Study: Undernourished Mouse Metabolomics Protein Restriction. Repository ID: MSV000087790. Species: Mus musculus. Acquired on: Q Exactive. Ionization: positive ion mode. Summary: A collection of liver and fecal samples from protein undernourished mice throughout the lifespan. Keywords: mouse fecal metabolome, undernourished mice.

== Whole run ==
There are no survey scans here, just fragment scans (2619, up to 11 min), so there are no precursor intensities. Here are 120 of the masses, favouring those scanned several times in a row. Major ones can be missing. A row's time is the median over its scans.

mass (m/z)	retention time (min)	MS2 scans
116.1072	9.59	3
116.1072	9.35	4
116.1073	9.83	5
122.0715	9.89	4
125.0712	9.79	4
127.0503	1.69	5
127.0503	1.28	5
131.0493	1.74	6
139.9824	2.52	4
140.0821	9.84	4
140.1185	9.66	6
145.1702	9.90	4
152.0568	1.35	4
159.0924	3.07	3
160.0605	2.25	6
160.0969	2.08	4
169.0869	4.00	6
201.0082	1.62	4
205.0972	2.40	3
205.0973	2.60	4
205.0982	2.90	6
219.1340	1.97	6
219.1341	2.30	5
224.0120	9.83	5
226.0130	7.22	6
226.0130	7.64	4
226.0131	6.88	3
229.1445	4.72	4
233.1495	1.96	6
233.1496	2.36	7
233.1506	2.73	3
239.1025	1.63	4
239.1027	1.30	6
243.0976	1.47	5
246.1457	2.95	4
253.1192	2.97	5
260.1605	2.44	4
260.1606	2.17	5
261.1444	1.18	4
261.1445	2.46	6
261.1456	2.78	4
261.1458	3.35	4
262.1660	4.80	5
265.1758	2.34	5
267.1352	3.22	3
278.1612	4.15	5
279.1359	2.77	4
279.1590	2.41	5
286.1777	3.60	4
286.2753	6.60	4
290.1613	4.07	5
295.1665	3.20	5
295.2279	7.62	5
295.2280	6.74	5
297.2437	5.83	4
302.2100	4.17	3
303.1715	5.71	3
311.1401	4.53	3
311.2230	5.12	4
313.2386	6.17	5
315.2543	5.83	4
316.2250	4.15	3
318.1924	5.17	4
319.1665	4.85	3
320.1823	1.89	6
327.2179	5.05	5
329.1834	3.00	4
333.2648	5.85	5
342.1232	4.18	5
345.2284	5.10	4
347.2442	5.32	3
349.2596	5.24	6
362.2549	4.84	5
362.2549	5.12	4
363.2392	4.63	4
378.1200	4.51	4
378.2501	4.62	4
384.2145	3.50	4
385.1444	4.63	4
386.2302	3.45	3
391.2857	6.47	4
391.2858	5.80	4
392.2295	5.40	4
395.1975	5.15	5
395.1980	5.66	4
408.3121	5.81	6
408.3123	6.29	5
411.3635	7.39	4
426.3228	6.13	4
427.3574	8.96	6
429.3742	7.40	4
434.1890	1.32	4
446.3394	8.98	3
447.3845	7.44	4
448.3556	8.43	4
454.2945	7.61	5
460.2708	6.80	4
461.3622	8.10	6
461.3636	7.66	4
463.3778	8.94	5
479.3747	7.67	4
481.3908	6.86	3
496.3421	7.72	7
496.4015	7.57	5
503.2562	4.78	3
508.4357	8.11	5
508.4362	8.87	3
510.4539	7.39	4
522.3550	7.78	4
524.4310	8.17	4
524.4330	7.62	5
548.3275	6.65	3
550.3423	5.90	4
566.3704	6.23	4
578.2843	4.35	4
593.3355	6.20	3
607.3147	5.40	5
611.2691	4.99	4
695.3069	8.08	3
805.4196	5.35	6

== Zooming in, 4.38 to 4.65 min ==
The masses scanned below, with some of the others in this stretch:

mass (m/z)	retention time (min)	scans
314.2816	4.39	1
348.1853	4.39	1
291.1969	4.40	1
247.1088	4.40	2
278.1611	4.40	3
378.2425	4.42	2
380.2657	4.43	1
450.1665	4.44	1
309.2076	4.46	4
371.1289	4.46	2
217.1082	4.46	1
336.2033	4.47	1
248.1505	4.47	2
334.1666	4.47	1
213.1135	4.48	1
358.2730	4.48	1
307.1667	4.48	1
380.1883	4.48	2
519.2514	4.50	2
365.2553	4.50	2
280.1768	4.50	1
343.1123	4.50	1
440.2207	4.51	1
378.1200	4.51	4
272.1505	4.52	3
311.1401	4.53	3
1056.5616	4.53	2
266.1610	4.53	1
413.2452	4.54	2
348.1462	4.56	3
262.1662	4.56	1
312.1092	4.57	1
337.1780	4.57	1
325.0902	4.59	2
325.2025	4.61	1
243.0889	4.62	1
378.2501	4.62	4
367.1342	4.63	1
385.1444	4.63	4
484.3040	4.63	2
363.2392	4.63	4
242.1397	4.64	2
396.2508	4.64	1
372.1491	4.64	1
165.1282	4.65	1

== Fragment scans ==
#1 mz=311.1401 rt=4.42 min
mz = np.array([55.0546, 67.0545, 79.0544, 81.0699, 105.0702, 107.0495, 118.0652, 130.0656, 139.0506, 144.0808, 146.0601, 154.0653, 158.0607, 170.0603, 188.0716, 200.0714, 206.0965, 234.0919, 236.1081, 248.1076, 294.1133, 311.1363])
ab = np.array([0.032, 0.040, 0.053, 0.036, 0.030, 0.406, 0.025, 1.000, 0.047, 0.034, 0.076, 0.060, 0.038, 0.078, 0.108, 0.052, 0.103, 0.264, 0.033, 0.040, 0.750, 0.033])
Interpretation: [M+H]+ of C18H18N2O3; a weak lead is O=C(O)C(Cc1c[nH]c2ccccc12)NCc1ccc(O)cc1 or something close to it. Confidence 0.51.
Assigned peaks: 79.0544: C6H7+ | 107.0495: C7H7O+ | 130.0656: C9H8N+ | 139.0506: C6H7N2O2+ | 146.0601: C9H8NO+ | 154.0653: C11H8N+ | 170.0603: C11H8NO+ | 188.0716: C11H10NO2+ | 200.0714: C12H10NO2+ | 206.0965: C15H12N+ | 234.0919: C16H12NO+ | 248.1076: C17H14NO+ | 294.1133: C18H16NO3+ | 311.1363: precursor
Ranked candidates for C18H18N2O3 [M+H]+: O=C(O)C(Cc1c[nH]c2ccccc12)NCc1ccc(O)cc1 (0.31) | none of these (0.69)

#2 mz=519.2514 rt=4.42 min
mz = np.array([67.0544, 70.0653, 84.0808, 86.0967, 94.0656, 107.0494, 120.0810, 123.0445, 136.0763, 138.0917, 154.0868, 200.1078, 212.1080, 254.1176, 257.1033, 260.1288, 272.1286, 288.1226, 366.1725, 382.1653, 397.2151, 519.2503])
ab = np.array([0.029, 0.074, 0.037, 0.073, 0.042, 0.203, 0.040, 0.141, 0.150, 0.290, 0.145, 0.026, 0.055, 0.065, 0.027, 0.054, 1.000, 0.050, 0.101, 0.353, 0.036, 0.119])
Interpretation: By mass alone: 86.0967 C5H12N+, 70.0653 C4H8N+. No confident formula. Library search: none.

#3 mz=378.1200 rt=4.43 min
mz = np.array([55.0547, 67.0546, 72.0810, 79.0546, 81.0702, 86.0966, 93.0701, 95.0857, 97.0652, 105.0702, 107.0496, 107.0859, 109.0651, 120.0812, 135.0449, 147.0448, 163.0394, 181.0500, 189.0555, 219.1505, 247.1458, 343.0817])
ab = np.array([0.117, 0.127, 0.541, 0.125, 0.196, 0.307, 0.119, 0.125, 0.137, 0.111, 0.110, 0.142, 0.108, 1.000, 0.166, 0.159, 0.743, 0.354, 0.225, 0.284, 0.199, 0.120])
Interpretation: Best ion formula, uncertain: C18H20NO8+. A better scan would help confirm this. Confidence 0.76.
Assigned peaks: 55.0547: C4H7+ | 67.0546: C5H7+ | 79.0546: C6H7+ | 81.0702: C6H9+ | 93.0701: C7H9+ | 95.0857: C7H11+ | 97.0652: C6H9O+ | 105.0702: C8H9+ | 107.0496: C7H7O+ | 107.0859: C8H11+ | 109.0651: C7H9O+ | 135.0449: C8H7O2+ | 147.0448: C9H7O2+ | 163.0394: C9H7O3+ | 181.0500: C9H9O4+ | 189.0555: C11H9O3+ | 343.0817: C18H15O7+

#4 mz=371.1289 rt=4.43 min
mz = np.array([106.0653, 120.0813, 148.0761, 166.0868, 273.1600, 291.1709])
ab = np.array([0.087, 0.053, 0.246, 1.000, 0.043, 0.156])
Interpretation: Best ion formula, uncertain: C16H23N2O6S+. This ion alone may not settle the call. Confidence 0.80.
Assigned peaks: 106.0653: C7H8N+ | 120.0813: C8H10N+ | 148.0761: C9H10NO+ | 166.0868: C9H12NO2+ | 273.1600: C16H21N2O2+ | 291.1709: C16H23N2O3+

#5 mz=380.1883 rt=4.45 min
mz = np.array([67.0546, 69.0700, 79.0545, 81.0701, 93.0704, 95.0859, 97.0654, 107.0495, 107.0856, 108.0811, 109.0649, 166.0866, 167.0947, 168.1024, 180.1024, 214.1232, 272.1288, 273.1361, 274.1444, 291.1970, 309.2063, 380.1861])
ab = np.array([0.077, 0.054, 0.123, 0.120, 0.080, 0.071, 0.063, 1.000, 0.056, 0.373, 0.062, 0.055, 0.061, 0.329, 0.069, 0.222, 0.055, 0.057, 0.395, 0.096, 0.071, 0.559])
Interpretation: By mass alone: 108.0811 C7H10N+, 95.0859 C7H11+, 93.0704 C7H9+, 81.0701 C6H9+, 79.0545 C6H7+, 69.0700 C5H9+, 67.0546 C5H7+. Ranked ion formulas (unconfirmed): C23H26NO4+ 0.23; C20H30NO4S+ 0.19. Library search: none.

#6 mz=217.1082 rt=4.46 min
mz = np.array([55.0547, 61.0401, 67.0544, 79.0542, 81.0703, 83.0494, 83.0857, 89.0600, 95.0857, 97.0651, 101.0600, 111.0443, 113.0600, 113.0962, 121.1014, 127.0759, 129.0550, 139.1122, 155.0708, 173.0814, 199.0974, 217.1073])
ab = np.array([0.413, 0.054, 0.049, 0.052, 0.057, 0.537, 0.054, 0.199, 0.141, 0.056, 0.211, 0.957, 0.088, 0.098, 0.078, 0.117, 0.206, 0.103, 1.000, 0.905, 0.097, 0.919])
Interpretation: Tentatively Lactone G (AA-DEG), O=C1CCCCC(=O)OCCOCCO1 (C10H16O5, [M+H]+). A better scan would help confirm this. Confidence 0.58.
Assigned peaks: 55.0547: C4H7+ | 67.0544: C5H7+ | 79.0542: C6H7+ | 81.0703: C6H9+ | 83.0494: C5H7O+ | 83.0857: C6H11+ | 89.0600: C4H9O2+ | 95.0857: C7H11+ | 97.0651: C6H9O+ | 101.0600: C5H9O2+ | 111.0443: C6H7O2+ | 113.0600: C6H9O2+ | 113.0962: C7H13O+ | 121.1014: C9H13+ | 127.0759: C7H11O2+ | 129.0550: C6H9O3+ | 139.1122: C9H15O+ | 155.0708: C8H11O3+ | 173.0814: C8H13O4+ | 199.0974: C10H15O4+ | 217.1073: precursor
Ranked candidates for C10H16O5 [M+H]+: Lactone G (AA-DEG), O=C1CCCCC(=O)OCCOCCO1 (0.58) | none of these (0.42)

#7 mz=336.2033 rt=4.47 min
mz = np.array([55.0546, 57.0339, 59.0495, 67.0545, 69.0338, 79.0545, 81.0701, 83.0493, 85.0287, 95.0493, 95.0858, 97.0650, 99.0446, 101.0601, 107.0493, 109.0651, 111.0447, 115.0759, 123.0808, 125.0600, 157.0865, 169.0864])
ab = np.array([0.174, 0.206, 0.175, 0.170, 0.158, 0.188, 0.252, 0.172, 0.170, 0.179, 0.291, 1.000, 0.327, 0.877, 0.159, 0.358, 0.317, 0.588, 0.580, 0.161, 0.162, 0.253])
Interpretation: Likely formula C15H26O7 ([M+NH4]+, ion C15H30NO7+). Confidence 0.86.
Assigned peaks: 55.0546: C4H7+ | 57.0339: C3H5O+ | 59.0495: C3H7O+ | 67.0545: C5H7+ | 69.0338: C4H5O+ | 79.0545: C6H7+ | 81.0701: C6H9+ | 83.0493: C5H7O+ | 85.0287: C4H5O2+ | 95.0493: C6H7O+ | 95.0858: C7H11+ | 97.0650: C6H9O+ | 99.0446: C5H7O2+ | 101.0601: C5H9O2+ | 107.0493: C7H7O+ | 109.0651: C7H9O+ | 111.0447: C6H7O2+ | 115.0759: C6H11O2+ | 123.0808: C8H11O+ | 125.0600: C7H9O2+ | 157.0865: C8H13O3+ | 169.0864: C9H13O3+

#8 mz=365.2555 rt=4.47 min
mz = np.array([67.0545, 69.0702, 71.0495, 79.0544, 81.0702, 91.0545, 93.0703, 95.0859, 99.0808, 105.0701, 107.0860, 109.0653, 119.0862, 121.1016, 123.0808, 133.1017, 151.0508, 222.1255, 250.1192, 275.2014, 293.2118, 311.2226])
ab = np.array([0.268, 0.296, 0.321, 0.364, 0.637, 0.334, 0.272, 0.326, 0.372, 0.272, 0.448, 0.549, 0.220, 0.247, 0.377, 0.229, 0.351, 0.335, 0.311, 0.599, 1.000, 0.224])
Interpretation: Likely formula C18H36O7 ([M+H]+, ion C18H37O7+). Confidence 0.73.
Assigned peaks: 67.0545: C5H7+ | 69.0702: C5H9+ | 71.0495: C4H7O+ | 79.0544: C6H7+ | 81.0702: C6H9+ | 91.0545: C7H7+ | 93.0703: C7H9+ | 95.0859: C7H11+ | 99.0808: C6H11O+ | 105.0701: C8H9+ | 107.0860: C8H11+ | 109.0653: C7H9O+ | 119.0862: C9H11+ | 121.1016: C9H13+ | 123.0808: C8H11O+ | 133.1017: C10H13+ | 275.2014: C18H27O2+ | 293.2118: C18H29O3+ | 311.2226: C18H31O4+

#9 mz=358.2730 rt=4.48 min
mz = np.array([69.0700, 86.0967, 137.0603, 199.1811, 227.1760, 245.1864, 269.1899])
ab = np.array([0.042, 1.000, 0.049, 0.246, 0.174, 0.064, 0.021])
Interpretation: Likely formula C18H35N3O4 ([M+H]+, ion C18H36N3O4+). Confidence 0.96.
Assigned peaks: 69.0700: C5H9+ | 86.0967: C5H12N+ | 137.0603: C8H9O2+ | 199.1811: C11H23N2O+ | 227.1760: C12H23N2O2+ | 245.1864: C12H25N2O3+
Ranked candidates for C18H35N3O4 [M+H]+: Leu-leu-leu, CC(C)CC(N)C(=O)NC(CC(C)C)C(=O)NC(CC(C)C)C(=O)O (0.15) | Ile-Ile-Ile, CCC(C)C(N)C(=O)NC(C(=O)NC(C(=O)O)C(C)CC)C(C)CC (0.04) | none of these (0.81)

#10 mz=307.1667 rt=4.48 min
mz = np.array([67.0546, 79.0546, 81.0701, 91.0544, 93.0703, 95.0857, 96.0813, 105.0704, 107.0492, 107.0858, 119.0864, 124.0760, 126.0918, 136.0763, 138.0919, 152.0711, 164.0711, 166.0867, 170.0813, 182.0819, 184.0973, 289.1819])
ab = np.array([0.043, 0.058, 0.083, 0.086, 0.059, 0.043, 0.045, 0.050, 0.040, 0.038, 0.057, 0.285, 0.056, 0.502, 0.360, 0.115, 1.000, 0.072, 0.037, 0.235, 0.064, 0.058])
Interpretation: Best ion formula, uncertain: C16H23N2O4+. Confidence 0.72.
Assigned peaks: 67.0546: C5H7+ | 79.0546: C6H7+ | 81.0701: C6H9+ | 91.0544: C7H7+ | 93.0703: C7H9+ | 95.0857: C7H11+ | 96.0813: C6H10N+ | 105.0704: C8H9+ | 119.0864: C9H11+ | 124.0760: C7H10NO+ | 126.0918: C7H12NO+ | 136.0763: C8H10NO+ | 138.0919: C8H12NO+ | 152.0711: C8H10NO2+ | 164.0711: C9H10NO2+ | 166.0867: C9H12NO2+ | 182.0819: C9H12NO3+ | 184.0973: C9H14NO3+

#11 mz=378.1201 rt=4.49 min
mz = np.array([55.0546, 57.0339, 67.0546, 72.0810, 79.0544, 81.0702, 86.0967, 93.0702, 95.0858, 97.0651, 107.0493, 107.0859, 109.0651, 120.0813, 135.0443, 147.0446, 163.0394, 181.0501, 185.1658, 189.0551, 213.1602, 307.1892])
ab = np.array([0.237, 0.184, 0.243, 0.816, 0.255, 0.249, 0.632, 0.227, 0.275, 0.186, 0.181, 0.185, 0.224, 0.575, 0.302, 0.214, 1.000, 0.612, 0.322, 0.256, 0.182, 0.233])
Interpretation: Best ion formula, uncertain: C18H20NO8+. A better scan would help confirm this. Confidence 0.84.
Assigned peaks: 55.0546: C4H7+ | 57.0339: C3H5O+ | 67.0546: C5H7+ | 79.0544: C6H7+ | 81.0702: C6H9+ | 93.0702: C7H9+ | 95.0858: C7H11+ | 97.0651: C6H9O+ | 107.0493: C7H7O+ | 107.0859: C8H11+ | 109.0651: C7H9O+ | 135.0443: C8H7O2+ | 147.0446: C9H7O2+ | 163.0394: C9H7O3+ | 181.0501: C9H9O4+ | 189.0551: C11H9O3+

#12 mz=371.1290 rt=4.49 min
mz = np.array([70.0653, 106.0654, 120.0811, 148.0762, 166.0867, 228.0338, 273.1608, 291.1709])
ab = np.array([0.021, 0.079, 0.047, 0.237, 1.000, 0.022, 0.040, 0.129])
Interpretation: Best ion formula, uncertain: C16H23N2O6S+. This ion alone may not settle the call. Confidence 0.76.
Assigned peaks: 106.0654: C7H8N+ | 120.0811: C8H10N+ | 148.0762: C9H10NO+ | 166.0867: C9H12NO2+ | 273.1608: C16H21N2O2+ | 291.1709: C16H23N2O3+

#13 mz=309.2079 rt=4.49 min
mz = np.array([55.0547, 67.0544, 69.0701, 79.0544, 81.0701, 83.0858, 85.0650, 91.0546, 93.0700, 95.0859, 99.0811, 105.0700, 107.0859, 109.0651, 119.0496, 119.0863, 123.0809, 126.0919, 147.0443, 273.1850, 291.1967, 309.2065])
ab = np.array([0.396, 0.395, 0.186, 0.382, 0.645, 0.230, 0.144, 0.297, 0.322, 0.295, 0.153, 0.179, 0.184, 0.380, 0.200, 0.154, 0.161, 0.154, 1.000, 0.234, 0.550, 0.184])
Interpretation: Best ion formula, uncertain: C18H29O4+. A better scan would help confirm this. Confidence 0.73.
Assigned peaks: 55.0547: C4H7+ | 67.0544: C5H7+ | 69.0701: C5H9+ | 79.0544: C6H7+ | 81.0701: C6H9+ | 83.0858: C6H11+ | 85.0650: C5H9O+ | 91.0546: C7H7+ | 93.0700: C7H9+ | 95.0859: C7H11+ | 99.0811: C6H11O+ | 105.0700: C8H9+ | 107.0859: C8H11+ | 109.0651: C7H9O+ | 119.0496: C8H7O+ | 119.0863: C9H11+ | 123.0809: C8H11O+ | 147.0443: C9H7O2+ | 273.1850: C18H25O2+ | 291.1967: C18H27O3+ | 309.2065: precursor

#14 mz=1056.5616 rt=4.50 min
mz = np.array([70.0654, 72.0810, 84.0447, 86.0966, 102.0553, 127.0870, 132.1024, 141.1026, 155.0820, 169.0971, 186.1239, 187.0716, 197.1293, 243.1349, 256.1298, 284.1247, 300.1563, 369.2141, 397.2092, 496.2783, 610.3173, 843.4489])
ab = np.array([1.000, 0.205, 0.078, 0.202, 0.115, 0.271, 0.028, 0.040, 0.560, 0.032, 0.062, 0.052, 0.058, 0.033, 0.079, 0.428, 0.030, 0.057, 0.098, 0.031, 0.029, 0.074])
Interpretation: Best ion formula, uncertain: C46H78N11O17+. Confidence 0.60.
Assigned peaks: 70.0654: C4H8N+ | 72.0810: C4H10N+ | 84.0447: C4H6NO+ | 86.0966: C5H12N+ | 102.0553: C4H8NO2+ | 127.0870: C6H11N2O+ | 155.0820: C7H11N2O2+ | 186.1239: C8H16N3O2+ | 197.1293: C10H17N2O2+

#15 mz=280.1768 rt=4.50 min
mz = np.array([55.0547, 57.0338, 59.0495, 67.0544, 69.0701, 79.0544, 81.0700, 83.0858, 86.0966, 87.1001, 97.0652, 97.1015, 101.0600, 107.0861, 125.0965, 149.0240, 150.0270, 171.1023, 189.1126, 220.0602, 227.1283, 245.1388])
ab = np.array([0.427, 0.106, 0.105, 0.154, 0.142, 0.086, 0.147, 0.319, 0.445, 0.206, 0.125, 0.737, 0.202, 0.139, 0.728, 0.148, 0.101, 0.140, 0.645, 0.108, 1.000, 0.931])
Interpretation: Best ion formula, uncertain: C12H26NO6+. A better scan would help confirm this. Confidence 0.87.
Assigned peaks: 55.0547: C4H7+ | 57.0338: C3H5O+ | 59.0495: C3H7O+ | 67.0544: C5H7+ | 69.0701: C5H9+ | 79.0544: C6H7+ | 81.0700: C6H9+ | 83.0858: C6H11+ | 97.0652: C6H9O+ | 97.1015: C7H13+ | 101.0600: C5H9O2+ | 107.0861: C8H11+ | 125.0965: C8H13O+ | 171.1023: C9H15O3+ | 189.1126: C9H17O4+ | 227.1283: C12H19O4+ | 245.1388: C12H21O5+

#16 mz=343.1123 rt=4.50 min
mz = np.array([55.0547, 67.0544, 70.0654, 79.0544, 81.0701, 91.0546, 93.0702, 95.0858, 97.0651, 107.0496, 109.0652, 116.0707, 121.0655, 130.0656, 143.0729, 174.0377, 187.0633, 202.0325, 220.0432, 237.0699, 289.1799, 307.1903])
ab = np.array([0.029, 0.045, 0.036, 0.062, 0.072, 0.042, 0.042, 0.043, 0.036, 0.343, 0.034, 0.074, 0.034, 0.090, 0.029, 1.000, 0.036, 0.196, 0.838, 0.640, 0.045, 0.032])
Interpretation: Ranked ion formulas (unconfirmed): C18H19N2O3S+ 0.60. Top candidate: [M+H]+ of C18H18N2O3S. If C18H19N2O3S+: fragment formulas: 237.0699 C11H13N2O2S+, 220.0432 C11H10NO2S+, 202.0325 C11H8NOS+, 174.0377 C10H8NS+, 130.0656 C9H8N+, 116.0707 C5H10NO2+, 107.0496 C7H7O+, 95.0858 C7H11+, 93.0702 C7H9+, 91.0546 C7H7+, 81.0701 C6H9+, 79.0544 C6H7+, 67.0544 C5H7+. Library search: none.

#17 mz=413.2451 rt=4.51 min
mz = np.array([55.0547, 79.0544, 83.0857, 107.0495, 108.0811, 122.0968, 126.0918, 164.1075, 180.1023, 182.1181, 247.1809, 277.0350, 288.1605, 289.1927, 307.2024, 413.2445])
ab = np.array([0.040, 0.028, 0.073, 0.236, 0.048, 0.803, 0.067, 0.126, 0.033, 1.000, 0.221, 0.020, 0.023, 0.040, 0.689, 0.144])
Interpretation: Best ion formula, uncertain: C24H33N2O4+. Confidence 0.79.
Assigned peaks: 83.0857: C6H11+ | 107.0495: C7H7O+ | 108.0811: C7H10N+ | 122.0968: C8H12N+ | 126.0918: C7H12NO+ | 164.1075: C10H14NO+ | 182.1181: C10H16NO2+ | 247.1809: C15H23N2O+ | 289.1927: C17H25N2O2+ | 307.2024: C17H27N2O3+ | 413.2445: precursor

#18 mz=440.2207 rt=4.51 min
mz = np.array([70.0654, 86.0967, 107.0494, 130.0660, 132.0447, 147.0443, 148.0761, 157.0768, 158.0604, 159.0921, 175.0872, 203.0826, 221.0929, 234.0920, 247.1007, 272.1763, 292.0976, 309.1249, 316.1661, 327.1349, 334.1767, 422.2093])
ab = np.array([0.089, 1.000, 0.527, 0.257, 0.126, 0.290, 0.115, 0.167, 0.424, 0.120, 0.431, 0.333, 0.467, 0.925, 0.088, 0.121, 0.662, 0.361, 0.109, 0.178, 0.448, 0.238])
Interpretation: Neutral losses: H2O to 422.2093. By mass alone: 130.0660 C9H8N+, 86.0967 C5H12N+, 70.0654 C4H8N+. Ranked ion formulas (unconfirmed): C24H30N3O5+ 0.41. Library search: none.

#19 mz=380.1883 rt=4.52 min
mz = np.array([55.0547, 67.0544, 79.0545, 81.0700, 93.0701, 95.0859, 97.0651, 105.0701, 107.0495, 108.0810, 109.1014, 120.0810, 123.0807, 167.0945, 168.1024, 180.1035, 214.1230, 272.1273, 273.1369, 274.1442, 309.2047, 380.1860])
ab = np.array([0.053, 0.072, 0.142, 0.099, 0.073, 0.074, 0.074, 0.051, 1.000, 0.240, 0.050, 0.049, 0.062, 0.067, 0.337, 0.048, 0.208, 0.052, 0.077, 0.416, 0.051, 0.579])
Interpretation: By mass alone: 109.1014 C8H13+, 108.0810 C7H10N+, 95.0859 C7H11+, 93.0701 C7H9+, 81.0700 C6H9+, 79.0545 C6H7+, 67.0544 C5H7+, 55.0547 C4H7+. Ranked ion formulas (unconfirmed): C23H26NO4+ 0.29; C20H30NO4S+ 0.18. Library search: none.

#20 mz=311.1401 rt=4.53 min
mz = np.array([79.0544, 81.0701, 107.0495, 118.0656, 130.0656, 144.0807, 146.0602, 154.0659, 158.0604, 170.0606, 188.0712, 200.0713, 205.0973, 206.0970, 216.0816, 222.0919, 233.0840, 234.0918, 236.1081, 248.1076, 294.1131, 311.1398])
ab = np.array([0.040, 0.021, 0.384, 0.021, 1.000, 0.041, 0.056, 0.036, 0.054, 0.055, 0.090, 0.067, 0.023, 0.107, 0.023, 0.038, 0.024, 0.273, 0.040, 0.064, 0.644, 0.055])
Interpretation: [M+H]+ of C18H18N2O3; a weak lead is O=C(O)C(Cc1c[nH]c2ccccc12)NCc1ccc(O)cc1 or something close to it. Confidence 0.52.
Assigned peaks: 107.0495: C7H7O+ | 130.0656: C9H8N+ | 144.0807: C10H10N+ | 146.0602: C9H8NO+ | 158.0604: C10H8NO+ | 170.0606: C11H8NO+ | 188.0712: C11H10NO2+ | 200.0713: C12H10NO2+ | 206.0970: C15H12N+ | 234.0918: C16H12NO+ | 248.1076: C17H14NO+ | 294.1131: C18H16NO3+ | 311.1398: precursor
Ranked candidates for C18H18N2O3 [M+H]+: O=C(O)C(Cc1c[nH]c2ccccc12)NCc1ccc(O)cc1 (0.31) | none of these (0.69)

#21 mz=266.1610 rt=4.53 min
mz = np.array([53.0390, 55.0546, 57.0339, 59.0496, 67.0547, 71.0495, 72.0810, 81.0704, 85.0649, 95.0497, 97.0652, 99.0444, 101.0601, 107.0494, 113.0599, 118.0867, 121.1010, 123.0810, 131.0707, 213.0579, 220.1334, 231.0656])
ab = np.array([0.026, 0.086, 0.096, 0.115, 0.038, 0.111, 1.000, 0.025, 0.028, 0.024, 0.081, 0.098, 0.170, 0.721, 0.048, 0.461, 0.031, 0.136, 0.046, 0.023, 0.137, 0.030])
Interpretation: Best ion formula, uncertain: C11H24NO6+. This ion alone may not settle the call. Confidence 0.84.
Assigned peaks: 55.0546: C4H7+ | 57.0339: C3H5O+ | 59.0496: C3H7O+ | 71.0495: C4H7O+ | 72.0810: C4H10N+ | 97.0652: C6H9O+ | 99.0444: C5H7O2+ | 101.0601: C5H9O2+ | 107.0494: C7H7O+ | 113.0599: C6H9O2+ | 118.0867: C5H12NO2+ | 123.0810: C8H11O+ | 131.0707: C6H11O3+

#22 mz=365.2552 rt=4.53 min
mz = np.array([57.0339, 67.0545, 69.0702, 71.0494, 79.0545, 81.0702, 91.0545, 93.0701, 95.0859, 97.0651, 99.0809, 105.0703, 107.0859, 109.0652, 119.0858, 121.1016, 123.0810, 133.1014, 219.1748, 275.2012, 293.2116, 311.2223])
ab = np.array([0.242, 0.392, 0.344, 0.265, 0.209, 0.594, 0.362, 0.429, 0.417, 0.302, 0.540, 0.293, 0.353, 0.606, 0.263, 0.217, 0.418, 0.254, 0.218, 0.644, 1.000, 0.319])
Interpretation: Likely formula C18H36O7 ([M+H]+, ion C18H37O7+). Confidence 0.74.
Assigned peaks: 57.0339: C3H5O+ | 67.0545: C5H7+ | 69.0702: C5H9+ | 71.0494: C4H7O+ | 79.0545: C6H7+ | 81.0702: C6H9+ | 91.0545: C7H7+ | 93.0701: C7H9+ | 95.0859: C7H11+ | 97.0651: C6H9O+ | 99.0809: C6H11O+ | 105.0703: C8H9+ | 107.0859: C8H11+ | 109.0652: C7H9O+ | 119.0858: C9H11+ | 121.1016: C9H13+ | 123.0810: C8H11O+ | 133.1014: C10H13+ | 219.1748: C15H23O+ | 275.2012: C18H27O2+ | 293.2116: C18H29O3+ | 311.2223: C18H31O4+

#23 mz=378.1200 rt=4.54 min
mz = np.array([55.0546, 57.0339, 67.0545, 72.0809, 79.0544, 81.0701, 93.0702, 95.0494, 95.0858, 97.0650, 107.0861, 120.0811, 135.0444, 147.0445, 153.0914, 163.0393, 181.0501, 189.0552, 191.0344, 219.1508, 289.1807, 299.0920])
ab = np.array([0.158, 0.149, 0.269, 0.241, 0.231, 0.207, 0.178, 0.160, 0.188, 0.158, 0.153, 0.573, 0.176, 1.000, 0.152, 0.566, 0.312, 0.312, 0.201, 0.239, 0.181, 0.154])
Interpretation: Best ion formula, uncertain: C18H20NO8+. A better scan would help confirm this. Confidence 0.85.
Assigned peaks: 55.0546: C4H7+ | 57.0339: C3H5O+ | 67.0545: C5H7+ | 79.0544: C6H7+ | 81.0701: C6H9+ | 93.0702: C7H9+ | 95.0494: C6H7O+ | 95.0858: C7H11+ | 97.0650: C6H9O+ | 107.0861: C8H11+ | 135.0444: C8H7O2+ | 147.0445: C9H7O2+ | 153.0914: C9H13O2+ | 163.0393: C9H7O3+ | 181.0501: C9H9O4+ | 189.0552: C11H9O3+ | 191.0344: C10H7O4+ | 299.0920: C17H15O5+

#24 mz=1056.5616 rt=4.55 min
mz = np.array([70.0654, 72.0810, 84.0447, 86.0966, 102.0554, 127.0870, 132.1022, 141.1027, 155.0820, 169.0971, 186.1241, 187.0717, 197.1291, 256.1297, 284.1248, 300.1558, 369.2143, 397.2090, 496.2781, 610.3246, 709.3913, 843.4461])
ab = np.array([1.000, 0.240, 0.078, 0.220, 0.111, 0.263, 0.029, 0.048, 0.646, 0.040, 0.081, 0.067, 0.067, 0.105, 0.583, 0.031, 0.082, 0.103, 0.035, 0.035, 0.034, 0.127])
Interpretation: Best ion formula, uncertain: C46H78N11O17+. Confidence 0.60.
Assigned peaks: 70.0654: C4H8N+ | 72.0810: C4H10N+ | 84.0447: C4H6NO+ | 86.0966: C5H12N+ | 102.0554: C4H8NO2+ | 127.0870: C6H11N2O+ | 141.1027: C7H13N2O+ | 155.0820: C7H11N2O2+ | 169.0971: C8H13N2O2+ | 186.1241: C8H16N3O2+ | 197.1291: C10H17N2O2+

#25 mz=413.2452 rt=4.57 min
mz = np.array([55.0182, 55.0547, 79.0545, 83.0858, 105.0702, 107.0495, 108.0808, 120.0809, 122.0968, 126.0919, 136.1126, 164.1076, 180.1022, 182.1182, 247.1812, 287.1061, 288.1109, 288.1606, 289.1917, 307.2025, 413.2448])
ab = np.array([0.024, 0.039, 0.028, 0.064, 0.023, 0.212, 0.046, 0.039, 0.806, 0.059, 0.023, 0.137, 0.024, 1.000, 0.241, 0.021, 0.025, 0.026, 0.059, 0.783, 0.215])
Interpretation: Best ion formula, uncertain: C24H33N2O4+. Confidence 0.79.
Assigned peaks: 83.0858: C6H11+ | 107.0495: C7H7O+ | 108.0808: C7H10N+ | 122.0968: C8H12N+ | 126.0919: C7H12NO+ | 164.1076: C10H14NO+ | 182.1182: C10H16NO2+ | 247.1812: C15H23N2O+ | 289.1917: C17H25N2O2+ | 307.2025: C17H27N2O3+ | 413.2448: precursor

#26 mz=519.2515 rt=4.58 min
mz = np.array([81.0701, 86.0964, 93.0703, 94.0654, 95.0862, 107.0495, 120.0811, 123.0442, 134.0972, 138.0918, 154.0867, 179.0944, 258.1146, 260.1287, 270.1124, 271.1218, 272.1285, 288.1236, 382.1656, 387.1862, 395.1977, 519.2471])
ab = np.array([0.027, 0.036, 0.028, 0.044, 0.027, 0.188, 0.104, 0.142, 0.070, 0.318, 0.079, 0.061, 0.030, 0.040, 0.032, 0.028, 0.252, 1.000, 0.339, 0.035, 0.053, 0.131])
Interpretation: Best ion formula, uncertain: C30H35N2O6+. Confidence 0.60.
Assigned peaks: 94.0654: C6H8N+ | 107.0495: C7H7O+ | 120.0811: C8H10N+ | 123.0442: C7H7O2+ | 134.0972: C9H12N+ | 138.0918: C8H12NO+ | 154.0867: C8H12NO2+ | 272.1285: C16H18NO3+ | 288.1236: C16H18NO4+ | 382.1656: C22H24NO5+ | 395.1977: C23H27N2O4+ | 519.2471: precursor

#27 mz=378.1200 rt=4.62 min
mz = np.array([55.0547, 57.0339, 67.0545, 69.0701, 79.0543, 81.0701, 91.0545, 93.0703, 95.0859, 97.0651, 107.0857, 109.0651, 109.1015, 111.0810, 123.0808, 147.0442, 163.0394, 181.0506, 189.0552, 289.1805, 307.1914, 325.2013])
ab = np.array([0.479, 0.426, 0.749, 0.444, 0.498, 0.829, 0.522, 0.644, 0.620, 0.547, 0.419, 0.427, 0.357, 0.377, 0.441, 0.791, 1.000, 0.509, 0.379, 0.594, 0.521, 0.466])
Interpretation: Best ion formula, uncertain: C18H20NO8+. Confidence 0.89.
Assigned peaks: 55.0547: C4H7+ | 57.0339: C3H5O+ | 67.0545: C5H7+ | 69.0701: C5H9+ | 79.0543: C6H7+ | 81.0701: C6H9+ | 91.0545: C7H7+ | 93.0703: C7H9+ | 95.0859: C7H11+ | 97.0651: C6H9O+ | 107.0857: C8H11+ | 109.0651: C7H9O+ | 109.1015: C8H13+ | 111.0810: C7H11O+ | 123.0808: C8H11O+ | 147.0442: C9H7O2+ | 163.0394: C9H7O3+ | 181.0506: C9H9O4+ | 189.0552: C11H9O3+

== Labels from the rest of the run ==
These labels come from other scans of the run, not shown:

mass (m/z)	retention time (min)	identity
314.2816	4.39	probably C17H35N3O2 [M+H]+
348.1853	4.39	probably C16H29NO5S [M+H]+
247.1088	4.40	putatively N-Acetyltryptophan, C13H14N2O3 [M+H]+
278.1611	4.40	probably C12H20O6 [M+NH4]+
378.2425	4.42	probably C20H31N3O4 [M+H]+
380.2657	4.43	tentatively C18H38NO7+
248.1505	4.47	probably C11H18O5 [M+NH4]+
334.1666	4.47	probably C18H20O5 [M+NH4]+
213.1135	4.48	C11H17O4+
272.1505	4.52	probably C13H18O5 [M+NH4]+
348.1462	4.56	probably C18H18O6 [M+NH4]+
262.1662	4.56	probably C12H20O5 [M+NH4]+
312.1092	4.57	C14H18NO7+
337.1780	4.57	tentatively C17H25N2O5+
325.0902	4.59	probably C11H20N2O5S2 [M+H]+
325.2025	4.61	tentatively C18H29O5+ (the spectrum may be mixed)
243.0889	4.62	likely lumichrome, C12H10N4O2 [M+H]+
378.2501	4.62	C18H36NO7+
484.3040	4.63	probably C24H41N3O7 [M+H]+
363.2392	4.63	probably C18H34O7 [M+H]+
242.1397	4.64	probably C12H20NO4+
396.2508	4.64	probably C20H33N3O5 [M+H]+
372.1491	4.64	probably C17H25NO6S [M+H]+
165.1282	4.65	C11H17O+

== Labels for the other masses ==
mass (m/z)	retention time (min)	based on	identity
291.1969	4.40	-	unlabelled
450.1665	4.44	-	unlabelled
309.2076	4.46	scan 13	tentatively C18H29O4+
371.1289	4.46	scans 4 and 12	tentatively C16H23N2O6S+
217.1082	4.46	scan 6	tentatively Lactone G (AA-DEG), C10H16O5 [M+H]+, usually a lab contaminant
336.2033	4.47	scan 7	probably C15H26O7 [M+NH4]+
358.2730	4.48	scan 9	probably C18H35N3O4 [M+H]+
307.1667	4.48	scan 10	tentatively C16H23N2O4+
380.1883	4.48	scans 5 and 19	unlabelled
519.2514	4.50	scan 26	tentatively C30H35N2O6+
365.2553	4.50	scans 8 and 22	probably C18H36O7 [M+H]+
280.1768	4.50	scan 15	tentatively C12H26NO6+
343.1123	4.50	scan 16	unlabelled
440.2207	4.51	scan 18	unlabelled
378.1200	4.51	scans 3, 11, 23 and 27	tentatively C18H20NO8+
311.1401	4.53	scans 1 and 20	tentatively O=C(O)C(Cc1c[nH]c2ccccc12)NCc1ccc(O)cc1 or an isomer, C18H18N2O3 [M+H]+
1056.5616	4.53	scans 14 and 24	tentatively C46H78N11O17+
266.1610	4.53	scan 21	tentatively C11H24NO6+
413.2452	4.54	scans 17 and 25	tentatively C24H33N2O4+
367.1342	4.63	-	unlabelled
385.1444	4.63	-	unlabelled